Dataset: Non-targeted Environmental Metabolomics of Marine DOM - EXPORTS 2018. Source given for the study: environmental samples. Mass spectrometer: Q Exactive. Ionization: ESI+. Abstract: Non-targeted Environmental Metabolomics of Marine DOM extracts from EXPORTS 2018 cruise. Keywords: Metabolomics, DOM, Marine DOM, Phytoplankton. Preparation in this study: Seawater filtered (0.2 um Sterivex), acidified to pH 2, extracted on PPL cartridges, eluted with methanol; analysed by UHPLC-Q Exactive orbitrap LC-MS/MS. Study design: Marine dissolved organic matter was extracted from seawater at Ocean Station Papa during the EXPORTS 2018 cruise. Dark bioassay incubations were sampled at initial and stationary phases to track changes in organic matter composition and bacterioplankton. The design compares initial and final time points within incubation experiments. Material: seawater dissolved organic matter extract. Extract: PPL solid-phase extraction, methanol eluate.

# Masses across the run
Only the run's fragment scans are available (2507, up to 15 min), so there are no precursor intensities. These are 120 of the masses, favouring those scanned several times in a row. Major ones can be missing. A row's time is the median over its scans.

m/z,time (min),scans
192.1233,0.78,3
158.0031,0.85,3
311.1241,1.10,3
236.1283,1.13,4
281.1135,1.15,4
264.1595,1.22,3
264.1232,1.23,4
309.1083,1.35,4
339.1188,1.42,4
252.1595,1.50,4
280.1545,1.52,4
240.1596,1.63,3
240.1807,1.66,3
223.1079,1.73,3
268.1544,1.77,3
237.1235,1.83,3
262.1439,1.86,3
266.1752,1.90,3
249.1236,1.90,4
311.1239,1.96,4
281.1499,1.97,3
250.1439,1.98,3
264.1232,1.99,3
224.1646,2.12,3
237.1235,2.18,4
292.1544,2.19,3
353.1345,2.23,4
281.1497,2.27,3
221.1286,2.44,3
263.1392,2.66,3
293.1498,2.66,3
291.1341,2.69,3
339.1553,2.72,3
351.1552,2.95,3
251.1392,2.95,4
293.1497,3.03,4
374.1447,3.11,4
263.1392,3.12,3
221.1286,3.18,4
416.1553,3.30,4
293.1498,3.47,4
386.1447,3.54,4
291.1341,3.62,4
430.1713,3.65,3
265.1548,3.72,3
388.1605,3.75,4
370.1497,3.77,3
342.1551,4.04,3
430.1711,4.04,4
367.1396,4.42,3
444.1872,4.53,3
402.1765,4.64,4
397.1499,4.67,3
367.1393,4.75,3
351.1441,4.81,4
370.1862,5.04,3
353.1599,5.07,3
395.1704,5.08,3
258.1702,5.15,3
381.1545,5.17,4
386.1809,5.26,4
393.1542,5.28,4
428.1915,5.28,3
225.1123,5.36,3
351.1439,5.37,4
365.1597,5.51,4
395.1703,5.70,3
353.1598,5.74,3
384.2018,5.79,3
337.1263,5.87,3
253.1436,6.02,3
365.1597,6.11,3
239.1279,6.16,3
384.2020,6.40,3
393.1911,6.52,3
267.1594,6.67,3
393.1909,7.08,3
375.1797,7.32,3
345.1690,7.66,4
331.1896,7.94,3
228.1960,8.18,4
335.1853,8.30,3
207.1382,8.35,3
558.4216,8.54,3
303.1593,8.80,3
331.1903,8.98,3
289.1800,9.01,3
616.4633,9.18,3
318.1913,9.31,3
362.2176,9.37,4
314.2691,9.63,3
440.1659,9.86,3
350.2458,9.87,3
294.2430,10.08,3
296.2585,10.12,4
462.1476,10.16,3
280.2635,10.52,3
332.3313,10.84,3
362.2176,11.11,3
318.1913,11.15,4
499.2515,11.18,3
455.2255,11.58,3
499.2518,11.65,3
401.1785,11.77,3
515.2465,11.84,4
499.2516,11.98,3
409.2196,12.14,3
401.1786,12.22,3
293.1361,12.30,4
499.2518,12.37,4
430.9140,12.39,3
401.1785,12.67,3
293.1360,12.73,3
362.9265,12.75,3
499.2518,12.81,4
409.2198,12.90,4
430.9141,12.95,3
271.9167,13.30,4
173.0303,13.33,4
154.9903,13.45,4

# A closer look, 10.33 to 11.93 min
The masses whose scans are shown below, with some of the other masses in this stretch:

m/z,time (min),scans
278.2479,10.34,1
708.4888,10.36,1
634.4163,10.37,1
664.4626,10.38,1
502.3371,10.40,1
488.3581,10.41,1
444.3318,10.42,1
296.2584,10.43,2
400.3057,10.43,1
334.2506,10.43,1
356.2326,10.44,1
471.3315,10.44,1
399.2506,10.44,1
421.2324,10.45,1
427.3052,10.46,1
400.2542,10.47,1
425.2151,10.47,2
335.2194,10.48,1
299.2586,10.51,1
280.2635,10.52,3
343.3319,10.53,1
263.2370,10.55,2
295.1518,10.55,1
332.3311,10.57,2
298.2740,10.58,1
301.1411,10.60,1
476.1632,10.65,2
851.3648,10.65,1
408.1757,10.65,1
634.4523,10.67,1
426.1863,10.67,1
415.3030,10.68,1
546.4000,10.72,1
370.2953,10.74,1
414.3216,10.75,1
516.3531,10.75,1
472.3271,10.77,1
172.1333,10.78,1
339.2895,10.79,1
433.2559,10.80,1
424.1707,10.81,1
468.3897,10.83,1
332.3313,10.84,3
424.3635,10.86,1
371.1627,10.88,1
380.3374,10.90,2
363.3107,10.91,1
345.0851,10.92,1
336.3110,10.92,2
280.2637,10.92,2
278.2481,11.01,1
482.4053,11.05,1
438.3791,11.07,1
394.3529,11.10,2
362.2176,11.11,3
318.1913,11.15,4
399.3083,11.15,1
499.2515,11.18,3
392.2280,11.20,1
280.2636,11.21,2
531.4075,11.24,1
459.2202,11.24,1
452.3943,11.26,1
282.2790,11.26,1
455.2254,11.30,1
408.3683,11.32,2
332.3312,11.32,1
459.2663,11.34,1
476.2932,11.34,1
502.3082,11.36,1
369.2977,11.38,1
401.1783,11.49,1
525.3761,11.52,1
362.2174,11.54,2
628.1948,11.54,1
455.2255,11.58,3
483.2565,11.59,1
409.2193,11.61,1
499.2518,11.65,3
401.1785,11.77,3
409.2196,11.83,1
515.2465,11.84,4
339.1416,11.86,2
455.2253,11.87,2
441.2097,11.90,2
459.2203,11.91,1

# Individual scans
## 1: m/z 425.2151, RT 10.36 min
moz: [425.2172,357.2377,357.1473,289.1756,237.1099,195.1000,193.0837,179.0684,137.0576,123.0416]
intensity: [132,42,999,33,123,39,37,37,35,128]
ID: C20H34NaO8+; most likely C20H34O8 as [M+Na]+. No structure assigned. Much of the strong signal is not assigned to this ion.

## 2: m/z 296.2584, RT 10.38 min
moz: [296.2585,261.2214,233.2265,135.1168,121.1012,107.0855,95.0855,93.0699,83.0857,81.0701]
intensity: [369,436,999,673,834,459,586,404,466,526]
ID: Ion formula C18H34NO2+; adduct and structure open.
Fragment ions: 296.2585 precursor; 261.2214 C18H29O+ loss of H2O + NH3; 233.2265 C17H29+ loss of CH5NO2; 135.1168 C10H15+ loss of C8H19NO2; 121.1012 C9H13+ loss of C9H21NO2; 107.0855 C8H11+ loss of C10H23NO2; 95.0855 C7H11+; 93.0699 C7H9+; 83.0857 C6H11+; 81.0701 C6H9+

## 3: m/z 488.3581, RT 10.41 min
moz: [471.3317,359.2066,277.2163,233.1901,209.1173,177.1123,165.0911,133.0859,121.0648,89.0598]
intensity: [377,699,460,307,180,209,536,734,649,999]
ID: Likely CC(C)(C)CC(C)(C)c1ccc(OCCOCCOCCOCCOCCOCCO)cc1 (C26H46O7, [M+NH4]+).
Fragment ions: 471.3317 C26H47O7+ loss of NH3; 359.2066 C18H31O7+ loss of C8H19N; 233.1901 C16H25O+; 209.1173 C12H17O3+; 165.0911 C10H13O2+; 121.0648 C8H9O+
Ranked candidates for C26H46O7 [M+NH4]+: CC(C)(C)CC(C)(C)c1ccc(OCCOCCOCCOCCOCCOCCO)cc1: 0.78; none of these: 0.22

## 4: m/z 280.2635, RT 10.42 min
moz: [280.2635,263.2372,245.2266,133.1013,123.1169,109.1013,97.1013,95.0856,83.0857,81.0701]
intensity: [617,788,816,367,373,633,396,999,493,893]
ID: Ion formula C18H34NO+; adduct and structure open.
Fragment ions: 280.2635 precursor; 263.2372 C18H31O+ loss of NH3; 245.2266 C18H29+ loss of H2O + NH3; 133.1013 C10H13+; 123.1169 C9H15+ loss of C9H19NO; 109.1013 C8H13+ loss of C10H21NO; 97.1013 C7H13+ loss of C11H21NO; 95.0856 C7H11+ loss of C11H23NO; 83.0857 C6H11+ loss of C12H23NO; 81.0701 C6H9+ loss of C12H25NO

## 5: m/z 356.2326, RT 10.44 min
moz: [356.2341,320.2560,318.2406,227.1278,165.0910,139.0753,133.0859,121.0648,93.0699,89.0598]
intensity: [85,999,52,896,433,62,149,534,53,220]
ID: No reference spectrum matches. No formula scored well. Neutral losses: HCl to 320.2560. Low-mass fragments fit 133.0859 C6H13O3+, 121.0648 C8H9O+, 93.0699 C7H9+, 89.0598 C4H9O2+.

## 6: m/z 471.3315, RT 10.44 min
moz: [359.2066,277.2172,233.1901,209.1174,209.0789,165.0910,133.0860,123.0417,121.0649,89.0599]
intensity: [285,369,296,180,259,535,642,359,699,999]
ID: Appears at about the same time as scan 3, and together they fit one molecule, C26H46O7, as [M+NH4]+ there and [M+H]+ here. Tentatively CC(C)(C)CC(C)(C)c1ccc(OCCOCCOCCOCCOCCOCCO)cc1 (C26H46O7, [M+H]+).
Fragment ions: 359.2066 C18H31O7+ loss of C8H16; 277.2172 C18H29O2+ loss of C8H18O5; 233.1901 C16H25O+; 209.1174 C12H17O3+; 165.0910 C10H13O2+; 121.0649 C8H9O+
Ranked candidates for C26H46O7 [M+H]+: CC(C)(C)CC(C)(C)c1ccc(OCCOCCOCCOCCOCCOCCO)cc1: 0.68; none of these: 0.32

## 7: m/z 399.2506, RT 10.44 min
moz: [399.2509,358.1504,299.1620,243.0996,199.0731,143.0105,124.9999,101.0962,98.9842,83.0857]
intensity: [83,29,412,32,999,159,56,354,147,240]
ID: [M+H]+ of Tri(butoxyethyl)phosphate (C18H39O7P); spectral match. CCCCOCCOP(=O)(OCCOCCCC)OCCOCCCC.
Fragment ions: 399.2509 precursor; 299.1620 C12H28O6P+ loss of C6H12O; 243.0996 C8H20O6P+ loss of C10H20O; 199.0731 C6H16O5P+; 143.0105 C2H8O5P+; 124.9999 C2H6O4P+; 101.0962 C6H13O+; 98.9842 H4O4P+; 83.0857 C6H11+

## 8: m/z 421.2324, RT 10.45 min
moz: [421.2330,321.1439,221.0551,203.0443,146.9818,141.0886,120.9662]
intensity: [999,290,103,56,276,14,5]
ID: Elutes with scan 7, and the two masses fit one molecule, C18H39O7P, as [M+H]+ there and [M+Na]+ here. That would make the ion C18H39NaO7P+.
Fragment ions: 421.2330 precursor; 321.1439 C12H27NaO6P+ loss of C6H12O; 221.0551 C6H15NaO5P+; 203.0443 C6H13NaO4P+; 146.9818 C2H5NaO4P+; 141.0886 C6H14NaO2+
Ranked candidates for C18H39O7P [M+Na]+: Tri(butoxyethyl)phosphate, CCCCOCCOP(=O)(OCCOCCCC)OCCOCCCC: 0.17; none of these: 0.83

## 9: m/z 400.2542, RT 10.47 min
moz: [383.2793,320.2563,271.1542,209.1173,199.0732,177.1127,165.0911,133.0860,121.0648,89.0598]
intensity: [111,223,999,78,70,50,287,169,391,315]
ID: Ion formula probably C18H40O7P+. The selected precursor is its M+1 isotope peak.

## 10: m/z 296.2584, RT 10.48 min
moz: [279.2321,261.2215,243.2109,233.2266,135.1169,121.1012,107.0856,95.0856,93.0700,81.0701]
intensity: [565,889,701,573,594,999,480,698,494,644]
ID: Ion formula C18H34NO2+; adduct and structure open.
Fragment ions: 279.2321 C18H31O2+ loss of NH3; 261.2215 C18H29O+ loss of H2O + NH3; 243.2109 C18H27+ loss of 2 H2O + NH3; 233.2266 C17H29+ loss of CH5NO2; 135.1169 C10H15+ loss of C8H19NO2; 121.1012 C9H13+ loss of C9H21NO2; 107.0856 C8H11+ loss of C10H23NO2; 95.0856 C7H11+; 93.0700 C7H9+; 81.0701 C6H9+

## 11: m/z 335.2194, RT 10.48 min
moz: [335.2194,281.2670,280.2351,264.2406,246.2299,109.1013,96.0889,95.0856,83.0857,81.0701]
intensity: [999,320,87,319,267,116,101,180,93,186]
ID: C18H32NaO4+; most likely C18H32O4 as [M+Na]+. No structure assigned.

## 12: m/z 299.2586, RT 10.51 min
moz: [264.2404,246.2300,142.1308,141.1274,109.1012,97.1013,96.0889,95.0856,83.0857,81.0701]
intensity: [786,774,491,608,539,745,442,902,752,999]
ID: C18H35O3+; most likely C18H34O3 as [M+H]+. No structure assigned. Class: Fatty Acyls.
Fragment ions: 141.1274 C9H17O+ loss of C9H18O2; 109.1012 C8H13+ loss of C10H22O3; 97.1013 C7H13+; 95.0856 C7H11+; 83.0857 C6H11+; 81.0701 C6H9+

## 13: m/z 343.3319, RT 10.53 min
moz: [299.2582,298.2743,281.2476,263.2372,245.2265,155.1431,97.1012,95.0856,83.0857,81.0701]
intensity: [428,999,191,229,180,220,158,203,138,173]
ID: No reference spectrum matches. No formula scored well. Neutral losses: C2H7N to 298.2743. Low-mass fragments fit 155.1431 C10H19O+, 97.1012 C7H13+, 95.0856 C7H11+, 83.0857 C6H11+, 81.0701 C6H9+.

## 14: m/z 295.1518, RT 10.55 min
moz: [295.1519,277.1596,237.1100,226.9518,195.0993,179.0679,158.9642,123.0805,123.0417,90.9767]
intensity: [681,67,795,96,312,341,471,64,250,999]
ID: Ion formula probably C14H24NaO5+.
Fragment ions: 295.1519 precursor; 237.1100 C11H18NaO4+ loss of C3H6O; 195.0993 C9H16NaO3+ loss of C5H8O2; 179.0679 C8H12NaO3+ loss of C6H12O2; 123.0417 C5H8NaO2+ loss of C9H16O3

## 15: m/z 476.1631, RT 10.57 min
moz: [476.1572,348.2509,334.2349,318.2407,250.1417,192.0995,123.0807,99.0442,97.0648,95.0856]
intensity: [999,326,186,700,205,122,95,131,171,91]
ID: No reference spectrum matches. No formula scored well. Low-mass fragments fit 99.0442 C5H7O2+, 97.0648 C6H9O+, 95.0856 C7H11+.

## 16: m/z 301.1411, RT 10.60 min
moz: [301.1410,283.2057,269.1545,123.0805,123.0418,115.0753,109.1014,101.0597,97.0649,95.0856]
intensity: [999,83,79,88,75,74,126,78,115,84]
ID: Ion formula probably C16H22NaO4+.
Fragment ions: 301.1410 precursor; 123.0418 C5H8NaO2+ loss of C11H14O2; 115.0753 C6H11O2+ loss of C10H11NaO2; 109.1014 C8H13+ loss of C8H9NaO4; 101.0597 C5H9O2+; 97.0649 C6H9O+; 95.0856 C7H11+

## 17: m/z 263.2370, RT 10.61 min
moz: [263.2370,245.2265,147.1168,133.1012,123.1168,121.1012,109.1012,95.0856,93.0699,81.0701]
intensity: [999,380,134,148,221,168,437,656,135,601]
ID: Ion formula C18H31O+; adduct and structure open.
Fragment ions: 263.2370 precursor; 245.2265 C18H29+ loss of H2O; 147.1168 C11H15+ loss of C7H16O; 133.1012 C10H13+ loss of C8H18O; 123.1168 C9H15+ loss of C9H16O; 121.1012 C9H13+ loss of C9H18O; 109.1012 C8H13+ loss of C10H18O; 95.0856 C7H11+ loss of C11H20O; 93.0699 C7H9+ loss of C11H22O; 81.0701 C6H9+ loss of C12H22O

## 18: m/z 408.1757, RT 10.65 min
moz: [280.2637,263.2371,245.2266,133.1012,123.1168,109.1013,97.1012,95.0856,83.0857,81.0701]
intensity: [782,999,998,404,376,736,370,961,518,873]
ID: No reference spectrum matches. Candidate ion formulas, none certain: C22H31ClNO2S+ 0.16. Low-mass fragments fit 133.1012 C10H13+, 123.1168 C9H15+, 109.1013 C8H13+, 97.1012 C7H13+, 95.0856 C7H11+, 83.0857 C6H11+, 81.0701 C6H9+.

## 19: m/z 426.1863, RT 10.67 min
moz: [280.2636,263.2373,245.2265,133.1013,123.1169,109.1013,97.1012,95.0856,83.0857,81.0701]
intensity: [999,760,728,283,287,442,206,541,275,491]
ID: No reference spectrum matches. No formula scored well. Low-mass fragments fit 133.1013 C10H13+, 123.1169 C9H15+, 109.1013 C8H13+, 97.1012 C7H13+, 95.0856 C7H11+, 83.0857 C6H11+, 81.0701 C6H9+.

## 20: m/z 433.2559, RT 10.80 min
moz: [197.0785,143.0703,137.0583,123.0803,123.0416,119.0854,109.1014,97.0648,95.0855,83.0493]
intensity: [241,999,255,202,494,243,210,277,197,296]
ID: C23H38NaO6+; most likely C23H38O6 as [M+Na]+. No structure assigned. This ion alone may not settle the call.
Fragment ions: 197.0785 C8H14NaO4+; 143.0703 C7H11O3+; 137.0583 C6H10NaO2+; 123.0416 C5H8NaO2+; 119.0854 C9H11+; 109.1014 C8H13+; 97.0648 C6H9O+; 95.0855 C7H11+; 83.0493 C5H7O+

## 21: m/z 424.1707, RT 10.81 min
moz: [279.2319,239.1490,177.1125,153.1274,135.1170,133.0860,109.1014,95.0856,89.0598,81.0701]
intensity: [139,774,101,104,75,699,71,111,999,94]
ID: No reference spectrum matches. Candidate ion formulas, none certain: C19H26N3O8+ 0.47. Low-mass fragments fit 153.1274 C10H17O+, 135.1170 C10H15+, 133.0860 C6H13O3+, 109.1014 C8H13+, 95.0856 C7H11+, 89.0598 C4H9O2+, 81.0701 C6H9+.

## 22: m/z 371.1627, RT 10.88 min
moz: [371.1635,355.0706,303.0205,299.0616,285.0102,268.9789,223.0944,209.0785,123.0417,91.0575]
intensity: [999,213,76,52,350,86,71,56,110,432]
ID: Reads as siloxane background ion.

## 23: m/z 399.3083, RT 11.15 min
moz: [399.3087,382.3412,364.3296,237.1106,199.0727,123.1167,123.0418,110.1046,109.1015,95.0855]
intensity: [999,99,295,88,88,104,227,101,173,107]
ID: C21H44NaO5+; most likely C21H44O5 as [M+Na]+. No structure assigned. This ion alone may not settle the call.
Fragment ions: 399.3087 precursor; 123.1167 C9H15+; 109.1015 C8H13+; 95.0855 C7H11+

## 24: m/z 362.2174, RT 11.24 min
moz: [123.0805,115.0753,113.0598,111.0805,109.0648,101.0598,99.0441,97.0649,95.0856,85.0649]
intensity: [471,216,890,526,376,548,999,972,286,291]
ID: C17H32NO7+; most likely C17H28O7 as [M+NH4]+. No structure assigned.
Fragment ions: 115.0753 C6H11O2+; 113.0598 C6H9O2+; 111.0805 C7H11O+; 109.0648 C7H9O+; 101.0598 C5H9O2+; 99.0441 C5H7O2+; 97.0649 C6H9O+; 95.0856 C7H11+; 85.0649 C5H9O+

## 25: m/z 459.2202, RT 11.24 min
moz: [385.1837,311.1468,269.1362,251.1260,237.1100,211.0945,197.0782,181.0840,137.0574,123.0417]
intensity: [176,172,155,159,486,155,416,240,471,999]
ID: Probably not a sample metabolite as such: magnesium adduct ion, MgC16H38N3O8Cl+.

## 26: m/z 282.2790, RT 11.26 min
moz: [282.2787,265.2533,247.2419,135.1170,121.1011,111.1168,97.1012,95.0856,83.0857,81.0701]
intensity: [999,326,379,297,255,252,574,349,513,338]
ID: A weak lead: FA 18:1 amide, C18H35NO, [M+H]+.
Fragment ions: 282.2787 precursor; 265.2533 C18H33O+ loss of NH3; 247.2419 C18H31+ loss of H2O + NH3; 135.1170 C10H15+; 121.1011 C9H13+; 111.1168 C8H15+ loss of C10H21NO; 97.1012 C7H13+ loss of C11H23NO; 95.0856 C7H11+ loss of C11H25NO; 83.0857 C6H11+ loss of C12H25NO; 81.0701 C6H9+

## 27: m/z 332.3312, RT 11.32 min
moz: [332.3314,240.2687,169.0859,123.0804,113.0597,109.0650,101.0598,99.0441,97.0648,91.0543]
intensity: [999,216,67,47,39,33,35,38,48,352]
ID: [M]+ of C23H42N; probably Benzyl-dimethyl-tetradecylammonium, CCCCCCCCCCCCCC[N+](C)(C)Cc1ccccc1 or a near isomer.
Fragment ions: 332.3314 precursor; 240.2687 C16H34N+ loss of C7H8; 91.0543 C7H7+

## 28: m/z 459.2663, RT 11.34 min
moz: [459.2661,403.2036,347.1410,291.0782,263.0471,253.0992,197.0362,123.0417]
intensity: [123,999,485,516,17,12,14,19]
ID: Ion formula probably C27H40O4P+.
Fragment ions: 459.2661 precursor; 403.2036 C23H32O4P+ loss of C4H8; 347.1410 C19H24O4P+ loss of C8H16; 291.0782 C15H16O4P+ loss of C12H24

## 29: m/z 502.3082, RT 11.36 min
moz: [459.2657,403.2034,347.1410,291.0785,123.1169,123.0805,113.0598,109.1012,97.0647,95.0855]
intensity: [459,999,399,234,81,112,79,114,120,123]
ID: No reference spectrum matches. Candidate ion formulas, none certain: C29H45NO4P+ 0.31. Low-mass fragments fit 123.1169 C9H15+, 113.0598 C6H9O2+, 109.1012 C8H13+, 97.0647 C6H9O+, 95.0855 C7H11+.

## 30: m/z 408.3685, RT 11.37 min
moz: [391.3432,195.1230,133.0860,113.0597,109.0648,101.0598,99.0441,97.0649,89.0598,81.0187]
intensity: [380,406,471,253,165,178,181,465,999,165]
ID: C22H50NO5+; most likely C22H46O5 as [M+NH4]+. No structure assigned.
Fragment ions: 391.3432 C22H47O5+ loss of NH3; 195.1230 C8H19O5+; 113.0597 C6H9O2+; 109.0648 C7H9O+; 101.0598 C5H9O2+; 99.0441 C5H7O2+; 97.0649 C6H9O+
Ranked candidates for C22H46O5 [M+NH4]+: 2-[2-[2-(2-tetradecoxyethoxy)ethoxy]ethoxy]ethanol, CCCCCCCCCCCCCCOCCOCCOCCOCCO: 0.29; 1-[2-[2-(2-hydroxyethoxy)ethoxy]ethoxy]hexadecan-2-ol, CCCCCCCCCCCCCCC(O)COCCOCCOCCO: 0.03; none of these: 0.68

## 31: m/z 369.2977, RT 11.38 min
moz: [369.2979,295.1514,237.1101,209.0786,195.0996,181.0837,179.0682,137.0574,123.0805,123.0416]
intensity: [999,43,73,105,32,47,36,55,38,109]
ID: Ion formula probably C20H42NaO4+. This ion alone may not settle the call.

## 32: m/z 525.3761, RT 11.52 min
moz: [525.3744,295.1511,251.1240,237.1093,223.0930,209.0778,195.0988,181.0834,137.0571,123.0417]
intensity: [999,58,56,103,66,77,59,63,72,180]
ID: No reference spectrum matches. No formula scored well.

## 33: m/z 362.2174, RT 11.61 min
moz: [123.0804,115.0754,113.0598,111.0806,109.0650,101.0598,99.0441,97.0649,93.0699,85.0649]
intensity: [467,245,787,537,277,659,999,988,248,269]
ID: C17H32NO7+; most likely C17H28O7 as [M+NH4]+. No structure assigned.
Fragment ions: 115.0754 C6H11O2+; 113.0598 C6H9O2+; 111.0806 C7H11O+; 109.0650 C7H9O+; 101.0598 C5H9O2+; 99.0441 C5H7O2+; 97.0649 C6H9O+; 93.0699 C7H9+; 85.0649 C5H9O+

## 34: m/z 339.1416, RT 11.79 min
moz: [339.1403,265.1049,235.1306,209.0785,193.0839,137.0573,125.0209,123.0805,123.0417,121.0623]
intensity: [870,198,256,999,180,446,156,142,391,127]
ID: C15H24NaO7+; most likely C15H24O7 as [M+Na]+. No structure assigned.
Fragment ions: 339.1403 precursor; 265.1049 C12H18NaO5+ loss of C3H6O2; 235.1306 C12H20NaO3+ loss of C3H4O4; 209.0785 C9H14NaO4+ loss of C6H10O3; 193.0839 C9H14NaO3+ loss of C6H10O4; 137.0573 C6H10NaO2+; 125.0209 C4H6NaO3+; 123.0417 C5H8NaO2+; 121.0623 C6H10NaO+

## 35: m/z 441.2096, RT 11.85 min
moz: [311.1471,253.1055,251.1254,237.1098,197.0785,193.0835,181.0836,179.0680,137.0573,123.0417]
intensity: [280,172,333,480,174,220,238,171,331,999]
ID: C20H34NaO9+; most likely C20H34O9 as [M+Na]+. No structure assigned.
Fragment ions: 311.1471 C14H24NaO6+ loss of C6H10O3; 253.1055 C11H18NaO5+ loss of C9H16O4; 251.1254 C12H20NaO4+ loss of C8H14O5; 237.1098 C11H18NaO4+; 197.0785 C8H14NaO4+; 193.0835 C9H14NaO3+; 181.0836 C8H14NaO3+; 179.0680 C8H12NaO3+; 137.0573 C6H10NaO2+; 123.0417 C5H8NaO2+

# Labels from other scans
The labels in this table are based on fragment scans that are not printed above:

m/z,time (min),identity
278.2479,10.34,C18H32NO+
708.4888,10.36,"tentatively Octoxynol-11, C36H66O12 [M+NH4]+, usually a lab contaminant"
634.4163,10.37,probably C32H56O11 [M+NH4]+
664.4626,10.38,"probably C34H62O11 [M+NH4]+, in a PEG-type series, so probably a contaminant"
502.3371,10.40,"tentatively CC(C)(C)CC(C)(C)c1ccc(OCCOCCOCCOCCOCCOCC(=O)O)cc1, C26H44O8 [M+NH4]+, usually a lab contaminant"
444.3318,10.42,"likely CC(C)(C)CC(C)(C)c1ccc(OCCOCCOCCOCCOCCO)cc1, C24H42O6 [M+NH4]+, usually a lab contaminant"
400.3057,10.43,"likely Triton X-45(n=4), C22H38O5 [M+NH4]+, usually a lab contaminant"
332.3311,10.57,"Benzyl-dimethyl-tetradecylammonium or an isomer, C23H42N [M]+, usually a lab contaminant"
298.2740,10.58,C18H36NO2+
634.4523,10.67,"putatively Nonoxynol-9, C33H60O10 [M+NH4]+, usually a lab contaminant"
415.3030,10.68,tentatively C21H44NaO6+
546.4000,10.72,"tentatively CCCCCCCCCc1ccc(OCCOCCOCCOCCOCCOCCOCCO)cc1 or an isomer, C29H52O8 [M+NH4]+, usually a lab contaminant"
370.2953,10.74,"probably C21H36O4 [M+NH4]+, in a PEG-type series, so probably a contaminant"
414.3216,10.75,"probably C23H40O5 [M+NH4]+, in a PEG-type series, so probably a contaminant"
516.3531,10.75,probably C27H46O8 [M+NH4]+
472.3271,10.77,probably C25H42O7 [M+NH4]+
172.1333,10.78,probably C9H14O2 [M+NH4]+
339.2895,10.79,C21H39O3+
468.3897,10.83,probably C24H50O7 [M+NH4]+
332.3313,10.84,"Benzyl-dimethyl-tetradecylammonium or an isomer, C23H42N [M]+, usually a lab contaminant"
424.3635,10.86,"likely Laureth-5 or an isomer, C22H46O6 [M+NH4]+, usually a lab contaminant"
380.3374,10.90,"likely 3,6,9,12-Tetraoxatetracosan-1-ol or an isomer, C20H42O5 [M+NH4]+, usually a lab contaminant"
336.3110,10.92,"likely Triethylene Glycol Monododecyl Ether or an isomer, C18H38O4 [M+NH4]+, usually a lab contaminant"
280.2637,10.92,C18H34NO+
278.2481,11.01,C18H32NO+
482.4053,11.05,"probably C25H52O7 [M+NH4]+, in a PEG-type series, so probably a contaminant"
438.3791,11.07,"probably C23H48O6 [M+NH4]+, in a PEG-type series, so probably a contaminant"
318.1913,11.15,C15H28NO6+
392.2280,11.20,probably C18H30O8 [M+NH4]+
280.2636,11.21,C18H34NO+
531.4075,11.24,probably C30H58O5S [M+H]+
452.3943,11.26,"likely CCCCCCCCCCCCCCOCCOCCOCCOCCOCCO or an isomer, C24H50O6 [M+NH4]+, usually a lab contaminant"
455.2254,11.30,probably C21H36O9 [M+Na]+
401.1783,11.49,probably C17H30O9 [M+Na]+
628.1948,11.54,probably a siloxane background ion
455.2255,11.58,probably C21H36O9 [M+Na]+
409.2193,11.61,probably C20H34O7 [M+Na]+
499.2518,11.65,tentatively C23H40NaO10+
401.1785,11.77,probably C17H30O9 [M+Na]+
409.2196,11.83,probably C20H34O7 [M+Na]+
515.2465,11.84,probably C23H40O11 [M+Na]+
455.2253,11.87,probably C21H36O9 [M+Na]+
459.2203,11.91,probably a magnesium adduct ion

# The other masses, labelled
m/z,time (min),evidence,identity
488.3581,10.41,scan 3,"likely CC(C)(C)CC(C)(C)c1ccc(OCCOCCOCCOCCOCCOCCO)cc1, C26H46O7 [M+NH4]+, usually a lab contaminant"
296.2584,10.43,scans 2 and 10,C18H34NO2+
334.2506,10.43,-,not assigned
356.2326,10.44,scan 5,not assigned
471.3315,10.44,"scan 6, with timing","probably [M+H]+ of the molecule that gives 488.3581 (C26H46O7), usually a lab contaminant"
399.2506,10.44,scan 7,"putatively Tri(butoxyethyl)phosphate, C18H39O7P [M+H]+, usually a lab contaminant"
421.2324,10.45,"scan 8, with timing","probably [M+Na]+ of the molecule that gives 399.2506 (putatively Tri(butoxyethyl)phosphate), usually a lab contaminant"
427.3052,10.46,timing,"probably [M+H]+ of the molecule that gives 444.3318 (likely CC(C)(C)CC(C)(C)c1ccc(OCCOCCOCCOCCOCCO)cc1), usually a lab contaminant"
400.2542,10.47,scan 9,perhaps an isotope peak of C18H40O7P+
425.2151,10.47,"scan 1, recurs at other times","probably C20H34O8 [M+Na]+ (the spectrum may be mixed) (perhaps background, or a peak's tail)"
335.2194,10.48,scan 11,probably C18H32O4 [M+Na]+
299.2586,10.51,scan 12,probably C18H34O3 [M+H]+
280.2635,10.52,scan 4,C18H34NO+
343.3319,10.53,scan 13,not assigned
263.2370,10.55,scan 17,C18H31O+
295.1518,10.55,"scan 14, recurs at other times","tentatively C14H24NaO5+ (perhaps background, or a peak's tail)"
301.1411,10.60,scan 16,tentatively C16H22NaO4+
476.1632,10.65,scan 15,not assigned
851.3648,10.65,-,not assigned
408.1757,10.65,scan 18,not assigned
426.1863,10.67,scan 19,not assigned
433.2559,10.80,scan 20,probably C23H38O6 [M+Na]+
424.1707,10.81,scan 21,not assigned
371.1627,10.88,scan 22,probably a siloxane background ion
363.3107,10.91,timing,"probably [M+H]+ of the molecule that gives 380.3374 (likely 3,6,9,12-Tetraoxatetracosan-1-ol or an isomer), usually a lab contaminant"
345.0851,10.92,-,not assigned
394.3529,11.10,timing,probably [M+NH4]+ of the molecule that gives 399.3083 (C21H44O5)
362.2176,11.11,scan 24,probably C17H28O7 [M+NH4]+
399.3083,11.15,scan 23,probably C21H44O5 [M+Na]+
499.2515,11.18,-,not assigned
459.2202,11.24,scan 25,probably a magnesium adduct ion
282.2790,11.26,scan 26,"tentatively FA 18:1 amide, C18H35NO [M+H]+, usually a lab contaminant"
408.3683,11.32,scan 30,probably C22H46O5 [M+NH4]+
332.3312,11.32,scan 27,"likely Benzyl-dimethyl-tetradecylammonium or an isomer, C23H42N [M]+, usually a lab contaminant"
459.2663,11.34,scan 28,tentatively C27H40O4P+
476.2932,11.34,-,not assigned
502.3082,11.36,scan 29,not assigned
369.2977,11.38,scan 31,tentatively C20H42NaO4+
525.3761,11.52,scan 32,not assigned
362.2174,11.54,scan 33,probably C17H28O7 [M+NH4]+
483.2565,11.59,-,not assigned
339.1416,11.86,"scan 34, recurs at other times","probably C15H24O7 [M+Na]+ (perhaps background, or a peak's tail)"
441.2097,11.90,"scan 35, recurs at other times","probably C20H34O9 [M+Na]+ (perhaps background, or a peak's tail)"

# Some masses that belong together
- At 10.41 min, 2 masses probably come from one molecule, likely CC(C)(C)CC(C)(C)c1ccc(OCCOCCOCCOCCOCCOCCO)cc1 (C26H46O7), usually a lab contaminant: 488.3581 [M+NH4]+ and 471.3315 [M+H]+.
- At 10.42 min, 2 masses probably come from one molecule, likely CC(C)(C)CC(C)(C)c1ccc(OCCOCCOCCOCCOCCO)cc1 (C24H42O6), usually a lab contaminant: 444.3318 [M+NH4]+ and 427.3052 [M+H]+.
- At 10.44 min, 2 masses probably come from one molecule, putatively Tri(butoxyethyl)phosphate (C18H39O7P), usually a lab contaminant: 399.2506 [M+H]+ and 421.2324 [M+Na]+.
- At 10.90 min, 2 masses probably come from one molecule, likely 3,6,9,12-Tetraoxatetracosan-1-ol or an isomer (C20H42O5), usually a lab contaminant: 380.3374 [M+NH4]+ and 363.3107 [M+H]+.
- At 11.15 min, 2 masses probably come from one molecule, C21H44O5: 399.3083 [M+Na]+ and 394.3529 [M+NH4]+.